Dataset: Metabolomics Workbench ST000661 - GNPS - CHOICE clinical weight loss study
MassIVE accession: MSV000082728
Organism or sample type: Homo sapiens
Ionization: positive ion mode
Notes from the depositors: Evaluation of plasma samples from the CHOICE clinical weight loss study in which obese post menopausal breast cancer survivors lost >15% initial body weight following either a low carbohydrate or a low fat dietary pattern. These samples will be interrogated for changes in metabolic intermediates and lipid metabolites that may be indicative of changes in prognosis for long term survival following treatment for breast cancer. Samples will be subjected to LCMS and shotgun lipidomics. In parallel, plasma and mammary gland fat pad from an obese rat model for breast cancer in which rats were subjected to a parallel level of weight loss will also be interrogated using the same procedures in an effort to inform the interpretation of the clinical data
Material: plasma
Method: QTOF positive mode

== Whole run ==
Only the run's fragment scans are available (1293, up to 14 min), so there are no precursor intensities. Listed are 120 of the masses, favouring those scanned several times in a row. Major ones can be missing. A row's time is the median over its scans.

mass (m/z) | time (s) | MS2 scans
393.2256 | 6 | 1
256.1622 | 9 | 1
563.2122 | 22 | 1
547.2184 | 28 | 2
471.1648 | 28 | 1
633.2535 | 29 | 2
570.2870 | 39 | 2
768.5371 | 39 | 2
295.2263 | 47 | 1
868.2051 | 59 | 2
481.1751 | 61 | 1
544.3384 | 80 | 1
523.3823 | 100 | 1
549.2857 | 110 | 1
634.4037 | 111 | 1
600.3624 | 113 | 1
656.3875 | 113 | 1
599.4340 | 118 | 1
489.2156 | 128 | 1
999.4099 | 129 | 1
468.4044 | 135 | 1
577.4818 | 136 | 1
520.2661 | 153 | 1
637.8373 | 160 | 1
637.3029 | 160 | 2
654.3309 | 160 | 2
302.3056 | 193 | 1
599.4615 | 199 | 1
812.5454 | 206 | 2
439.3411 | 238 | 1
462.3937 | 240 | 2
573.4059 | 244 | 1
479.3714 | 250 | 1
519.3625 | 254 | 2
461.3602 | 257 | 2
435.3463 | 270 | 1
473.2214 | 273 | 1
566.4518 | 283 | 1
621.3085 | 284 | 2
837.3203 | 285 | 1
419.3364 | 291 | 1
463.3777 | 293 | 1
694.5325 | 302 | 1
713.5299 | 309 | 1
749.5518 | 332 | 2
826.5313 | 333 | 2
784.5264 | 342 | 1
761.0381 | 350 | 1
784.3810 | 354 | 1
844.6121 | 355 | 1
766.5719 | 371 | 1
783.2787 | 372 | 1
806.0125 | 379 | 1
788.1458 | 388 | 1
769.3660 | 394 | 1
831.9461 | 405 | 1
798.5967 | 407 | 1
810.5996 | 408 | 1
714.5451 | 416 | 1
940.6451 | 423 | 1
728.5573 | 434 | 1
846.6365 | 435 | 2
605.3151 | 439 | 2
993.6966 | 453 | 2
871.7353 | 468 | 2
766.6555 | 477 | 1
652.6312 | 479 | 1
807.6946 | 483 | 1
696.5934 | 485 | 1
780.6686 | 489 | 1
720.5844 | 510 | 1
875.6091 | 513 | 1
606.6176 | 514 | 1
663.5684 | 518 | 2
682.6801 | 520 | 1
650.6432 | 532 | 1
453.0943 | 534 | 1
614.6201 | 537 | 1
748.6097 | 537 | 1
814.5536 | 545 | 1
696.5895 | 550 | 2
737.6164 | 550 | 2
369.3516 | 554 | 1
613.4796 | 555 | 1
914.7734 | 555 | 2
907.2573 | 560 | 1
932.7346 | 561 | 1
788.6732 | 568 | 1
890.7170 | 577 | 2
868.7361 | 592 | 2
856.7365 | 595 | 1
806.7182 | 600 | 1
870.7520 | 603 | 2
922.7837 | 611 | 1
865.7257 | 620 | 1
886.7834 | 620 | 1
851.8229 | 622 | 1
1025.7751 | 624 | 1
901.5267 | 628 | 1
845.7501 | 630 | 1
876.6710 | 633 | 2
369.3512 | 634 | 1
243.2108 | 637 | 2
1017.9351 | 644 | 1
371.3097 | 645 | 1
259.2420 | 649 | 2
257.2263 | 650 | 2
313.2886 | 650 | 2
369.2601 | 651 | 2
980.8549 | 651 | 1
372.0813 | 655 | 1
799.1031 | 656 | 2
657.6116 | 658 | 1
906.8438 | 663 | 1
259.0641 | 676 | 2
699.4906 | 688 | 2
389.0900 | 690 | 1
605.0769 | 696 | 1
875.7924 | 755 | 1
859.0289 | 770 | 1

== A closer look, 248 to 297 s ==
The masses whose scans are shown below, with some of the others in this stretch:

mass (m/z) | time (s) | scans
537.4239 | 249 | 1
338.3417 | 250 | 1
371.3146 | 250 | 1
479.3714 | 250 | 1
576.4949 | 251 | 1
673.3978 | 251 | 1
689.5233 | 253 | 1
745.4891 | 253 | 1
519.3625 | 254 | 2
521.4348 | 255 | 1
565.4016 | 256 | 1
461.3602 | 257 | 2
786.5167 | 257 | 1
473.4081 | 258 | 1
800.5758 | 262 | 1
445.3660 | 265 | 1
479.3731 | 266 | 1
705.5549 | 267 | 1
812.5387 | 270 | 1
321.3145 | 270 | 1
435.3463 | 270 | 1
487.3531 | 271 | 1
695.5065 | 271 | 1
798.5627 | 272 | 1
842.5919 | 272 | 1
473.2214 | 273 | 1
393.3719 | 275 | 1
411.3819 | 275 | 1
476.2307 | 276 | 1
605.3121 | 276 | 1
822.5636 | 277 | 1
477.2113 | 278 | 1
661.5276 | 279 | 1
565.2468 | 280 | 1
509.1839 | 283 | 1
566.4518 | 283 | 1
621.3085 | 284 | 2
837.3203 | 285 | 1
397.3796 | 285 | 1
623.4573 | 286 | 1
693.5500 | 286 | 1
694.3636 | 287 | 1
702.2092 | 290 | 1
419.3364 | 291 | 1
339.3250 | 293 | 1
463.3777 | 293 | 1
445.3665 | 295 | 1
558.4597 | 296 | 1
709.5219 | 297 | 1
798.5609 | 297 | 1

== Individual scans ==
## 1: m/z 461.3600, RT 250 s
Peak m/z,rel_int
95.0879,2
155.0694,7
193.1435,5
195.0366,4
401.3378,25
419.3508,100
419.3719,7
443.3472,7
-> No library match. Formula candidates: C29H49O4+ 0.87; C27H50NaO4+ 0.12. Under C29H49O4+: fragment formulas: 419.3508 C27H47O3+, 193.1435 C9H21O4+, 155.0694 C8H11O3+. Precursor loses C2H2O to 419.3508.

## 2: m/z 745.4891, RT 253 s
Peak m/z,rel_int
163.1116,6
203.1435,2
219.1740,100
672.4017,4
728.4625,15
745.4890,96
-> Tentatively CC(C)(C)c1cc(Cn2c(=O)n(Cc3cc(C(C)(C)C)c(O)c(C(C)(C)C)c3)c(=O)n(Cc3cc(C(C)(C)C)c(O)c(C(C)(C)C)c3)c2=O)ccc1O (C44H61N3O6, [M+NH4]+). Likely class: Benzene and substituted derivatives.
Possible structures for C44H61N3O6 [M+NH4]+ (probability): CC(C)(C)c1cc(Cn2c(=O)n(Cc3cc(C(C)(C)C)c(O)c(C(C)(C)C)c3)c(=O)n(Cc3cc(C(C)(C)C)c(O)c(C(C)(C)C)c3)c2=O)ccc1O 0.67; none of these 0.33

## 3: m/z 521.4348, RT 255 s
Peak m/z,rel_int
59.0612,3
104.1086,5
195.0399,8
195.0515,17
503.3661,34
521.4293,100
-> Likely siloxane background ion. A better scan would help confirm this.

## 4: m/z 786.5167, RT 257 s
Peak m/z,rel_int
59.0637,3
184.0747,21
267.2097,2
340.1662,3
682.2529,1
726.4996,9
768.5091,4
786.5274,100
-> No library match. No formula scored well. Precursor loses H2O to 768.5091, C2H4O2 to 726.4996.

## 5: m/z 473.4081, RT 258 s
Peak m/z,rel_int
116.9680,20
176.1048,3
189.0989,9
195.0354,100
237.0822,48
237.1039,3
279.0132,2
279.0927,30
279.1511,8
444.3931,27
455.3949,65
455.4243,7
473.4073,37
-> Best ion formula, uncertain: C30H53N2O2+. A better scan would help confirm this.

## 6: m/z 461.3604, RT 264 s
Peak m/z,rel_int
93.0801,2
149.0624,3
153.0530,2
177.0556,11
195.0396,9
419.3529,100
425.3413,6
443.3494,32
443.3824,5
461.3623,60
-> Assigned product ions: 425.3413 C29H45O2+, 419.3529 C27H47O3+, 177.0556 C10H9O3+. Ion C29H49O4+, likely [M+H]+ of C29H48O4; structure open.
Possible structures for C29H48O4 [M+H]+ (probability): Cc1c(O)c(C)c(C(=O)O)c2c1CCC(C)(CCCC(C)CCCC(C)CCCC(C)C)O2 0.06; Cc1c(C)c2c(c(C(=O)O)c1O)CCC(C)(CCCC(C)CCCC(C)CCCC(C)C)O2 0.05; none of these 0.89

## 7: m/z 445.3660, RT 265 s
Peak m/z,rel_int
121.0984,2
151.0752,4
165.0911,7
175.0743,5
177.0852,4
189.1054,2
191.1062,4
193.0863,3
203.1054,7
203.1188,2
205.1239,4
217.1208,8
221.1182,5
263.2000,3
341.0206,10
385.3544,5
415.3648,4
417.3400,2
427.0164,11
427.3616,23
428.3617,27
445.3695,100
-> Fragments: 221.1182 C13H17O3+, 165.0911 C10H13O2+, 151.0752 C9H11O2+. Best ion formula, uncertain: C29H49O3+.

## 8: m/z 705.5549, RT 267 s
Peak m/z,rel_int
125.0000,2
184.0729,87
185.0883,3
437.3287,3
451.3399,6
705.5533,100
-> Best ion formula, uncertain: C38H78N2O7P+.

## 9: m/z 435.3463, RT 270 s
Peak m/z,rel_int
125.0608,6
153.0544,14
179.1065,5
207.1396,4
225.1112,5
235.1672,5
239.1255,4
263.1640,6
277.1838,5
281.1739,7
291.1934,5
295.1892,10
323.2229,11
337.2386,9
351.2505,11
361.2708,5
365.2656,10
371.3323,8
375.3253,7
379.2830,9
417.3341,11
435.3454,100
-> Fragment formulas: 417.3341 C27H45O3+, 323.2229 C19H31O4+, 295.1892 C17H27O4+, 153.0544 C8H9O3+. Best ion formula, uncertain: C27H47O4+.

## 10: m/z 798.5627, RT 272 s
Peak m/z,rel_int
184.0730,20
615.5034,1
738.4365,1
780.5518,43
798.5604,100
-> Peaks explained: 780.5518 C44H79NO8P+, 184.0730 C5H15NO4P+. Ion C44H81NO9P+, likely [M+H]+ of C44H80NO9P; structure open. Likely class: Glycerophospholipids.

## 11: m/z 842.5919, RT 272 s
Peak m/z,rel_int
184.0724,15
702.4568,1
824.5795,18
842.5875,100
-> Best ion formula, uncertain: C46H85NO10P+. A better scan would help confirm this.

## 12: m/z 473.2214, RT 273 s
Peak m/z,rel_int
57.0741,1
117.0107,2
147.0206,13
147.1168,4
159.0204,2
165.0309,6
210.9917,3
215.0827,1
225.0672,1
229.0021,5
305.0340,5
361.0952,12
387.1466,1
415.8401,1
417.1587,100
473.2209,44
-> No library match. Formula candidates: C23H39O6P2+ 0.23. Precursor loses C4H8 to 417.1587.

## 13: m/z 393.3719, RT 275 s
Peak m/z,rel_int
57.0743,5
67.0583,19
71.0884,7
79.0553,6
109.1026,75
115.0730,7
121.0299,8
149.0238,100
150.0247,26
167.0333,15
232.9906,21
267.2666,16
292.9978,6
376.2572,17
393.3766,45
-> Best ion formula, uncertain: C26H49O2+. A better scan would help confirm this.

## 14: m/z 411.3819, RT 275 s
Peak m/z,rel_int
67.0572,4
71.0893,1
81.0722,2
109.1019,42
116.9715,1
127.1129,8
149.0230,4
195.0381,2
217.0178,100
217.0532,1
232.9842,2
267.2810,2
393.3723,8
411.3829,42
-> Assigned ions: 393.3723 C26H49O2+, 109.1019 C8H13+. Best ion formula, uncertain: C26H51O3+. Some main peaks are unassigned, so the spectrum may be mixed.

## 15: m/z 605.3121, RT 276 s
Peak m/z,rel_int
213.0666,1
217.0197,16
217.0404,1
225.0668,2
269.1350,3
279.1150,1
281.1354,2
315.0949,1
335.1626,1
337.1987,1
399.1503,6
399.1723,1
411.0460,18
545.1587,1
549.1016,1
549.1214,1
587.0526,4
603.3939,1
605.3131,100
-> Assigned product ions: 399.1503 C19H29O5P2+, 279.1150 C15H20O3P+, 225.0668 C11H14O3P+. Best ion formula, uncertain: C33H51O6P2+.

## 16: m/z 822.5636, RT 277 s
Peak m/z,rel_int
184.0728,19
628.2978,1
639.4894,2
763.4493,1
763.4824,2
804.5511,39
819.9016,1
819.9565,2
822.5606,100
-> Fragment formulas: 804.5511 C46H79NO8P+, 639.4894 C41H68O3P+, 184.0728 C5H15NO4P+. Probably PC 38:6;O, C46H80NO9P, as [M+H]+.

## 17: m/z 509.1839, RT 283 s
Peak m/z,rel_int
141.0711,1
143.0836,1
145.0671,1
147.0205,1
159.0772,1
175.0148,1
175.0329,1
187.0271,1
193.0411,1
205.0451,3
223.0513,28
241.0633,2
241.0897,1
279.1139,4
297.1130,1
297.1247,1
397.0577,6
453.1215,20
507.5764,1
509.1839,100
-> Likely metal adduct ion.

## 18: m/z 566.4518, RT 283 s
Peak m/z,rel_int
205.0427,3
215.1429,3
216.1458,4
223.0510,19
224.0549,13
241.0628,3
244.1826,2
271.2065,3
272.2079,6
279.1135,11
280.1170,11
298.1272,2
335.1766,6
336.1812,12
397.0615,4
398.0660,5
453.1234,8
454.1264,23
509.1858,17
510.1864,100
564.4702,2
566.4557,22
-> Best ion formula, uncertain: C30H65NO6P+.

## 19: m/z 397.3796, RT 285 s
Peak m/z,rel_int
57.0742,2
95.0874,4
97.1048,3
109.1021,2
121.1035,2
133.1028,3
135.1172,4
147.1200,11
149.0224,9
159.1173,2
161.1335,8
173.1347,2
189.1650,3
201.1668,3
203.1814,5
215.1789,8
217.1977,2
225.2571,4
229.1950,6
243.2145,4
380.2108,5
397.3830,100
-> Best ion formula, uncertain: C29H49+. A better scan would help confirm this.

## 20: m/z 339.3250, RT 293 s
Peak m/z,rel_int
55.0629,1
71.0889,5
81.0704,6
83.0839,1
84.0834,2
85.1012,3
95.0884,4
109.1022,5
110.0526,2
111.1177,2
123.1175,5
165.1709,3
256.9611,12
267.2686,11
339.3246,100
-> Fragments: 267.2686 C18H35O+, 123.1175 C9H15+, 111.1177 C8H15+, 109.1022 C8H13+, 85.1012 C6H13+, 81.0704 C6H9+. Best ion formula, uncertain: C22H43O2+.

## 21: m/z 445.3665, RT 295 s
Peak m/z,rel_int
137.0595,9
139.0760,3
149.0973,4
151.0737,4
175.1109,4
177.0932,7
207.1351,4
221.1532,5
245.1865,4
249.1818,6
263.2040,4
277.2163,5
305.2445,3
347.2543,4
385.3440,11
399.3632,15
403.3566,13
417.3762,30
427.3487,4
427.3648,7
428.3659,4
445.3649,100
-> The ion is C29H49O3+. A better scan would help confirm this.

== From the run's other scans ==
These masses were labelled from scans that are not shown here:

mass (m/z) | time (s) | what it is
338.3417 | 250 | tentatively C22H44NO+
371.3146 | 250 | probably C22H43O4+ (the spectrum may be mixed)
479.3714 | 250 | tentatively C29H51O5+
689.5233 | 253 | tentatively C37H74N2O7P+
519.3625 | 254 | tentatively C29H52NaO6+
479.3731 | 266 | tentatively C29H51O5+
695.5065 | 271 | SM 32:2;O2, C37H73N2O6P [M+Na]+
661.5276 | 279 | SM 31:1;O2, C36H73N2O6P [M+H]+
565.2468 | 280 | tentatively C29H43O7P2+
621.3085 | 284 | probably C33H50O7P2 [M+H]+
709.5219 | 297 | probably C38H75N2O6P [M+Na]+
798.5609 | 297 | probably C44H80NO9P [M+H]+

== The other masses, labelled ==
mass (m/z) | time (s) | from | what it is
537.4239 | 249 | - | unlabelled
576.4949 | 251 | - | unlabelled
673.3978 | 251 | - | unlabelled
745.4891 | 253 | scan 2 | tentatively CC(C)(C)c1cc(Cn2c(=O)n(Cc3cc(C(C)(C)C)c(O)c(C(C)(C)C)c3)c(=O)n(Cc3cc(C(C)(C)C)c(O)c(C(C)(C)C)c3)c2=O)ccc1O, C44H61N3O6 [M+NH4]+, usually a lab contaminant
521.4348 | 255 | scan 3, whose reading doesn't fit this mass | unlabelled
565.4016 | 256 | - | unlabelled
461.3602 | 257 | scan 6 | probably C29H48O4 [M+H]+
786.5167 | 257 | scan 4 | unlabelled
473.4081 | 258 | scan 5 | tentatively C30H53N2O2+
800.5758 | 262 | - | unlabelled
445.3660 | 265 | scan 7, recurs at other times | tentatively C29H49O3+ (perhaps background, or a peak's tail)
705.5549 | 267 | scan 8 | tentatively C38H78N2O7P+
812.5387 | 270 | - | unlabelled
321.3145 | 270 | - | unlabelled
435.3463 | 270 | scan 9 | tentatively C27H47O4+
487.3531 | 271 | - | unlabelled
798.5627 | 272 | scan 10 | probably C44H80NO9P [M+H]+
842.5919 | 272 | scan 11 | tentatively C46H85NO10P+
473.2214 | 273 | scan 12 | unlabelled
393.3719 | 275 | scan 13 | tentatively C26H49O2+
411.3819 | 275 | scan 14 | tentatively C26H51O3+ (the spectrum may be mixed)
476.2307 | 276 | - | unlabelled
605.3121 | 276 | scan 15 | tentatively C33H51O6P2+
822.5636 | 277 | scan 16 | likely PC 38:6;O, C46H80NO9P [M+H]+
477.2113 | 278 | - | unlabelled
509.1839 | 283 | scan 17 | probably a metal adduct ion
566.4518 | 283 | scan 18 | tentatively C30H65NO6P+
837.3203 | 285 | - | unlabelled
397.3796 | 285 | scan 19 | tentatively C29H49+
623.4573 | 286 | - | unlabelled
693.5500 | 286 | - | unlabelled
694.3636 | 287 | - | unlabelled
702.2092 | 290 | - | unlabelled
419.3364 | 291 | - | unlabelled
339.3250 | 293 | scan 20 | tentatively C22H43O2+
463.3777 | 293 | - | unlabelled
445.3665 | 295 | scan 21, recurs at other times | probably C29H49O3+ (perhaps background, or a peak's tail)
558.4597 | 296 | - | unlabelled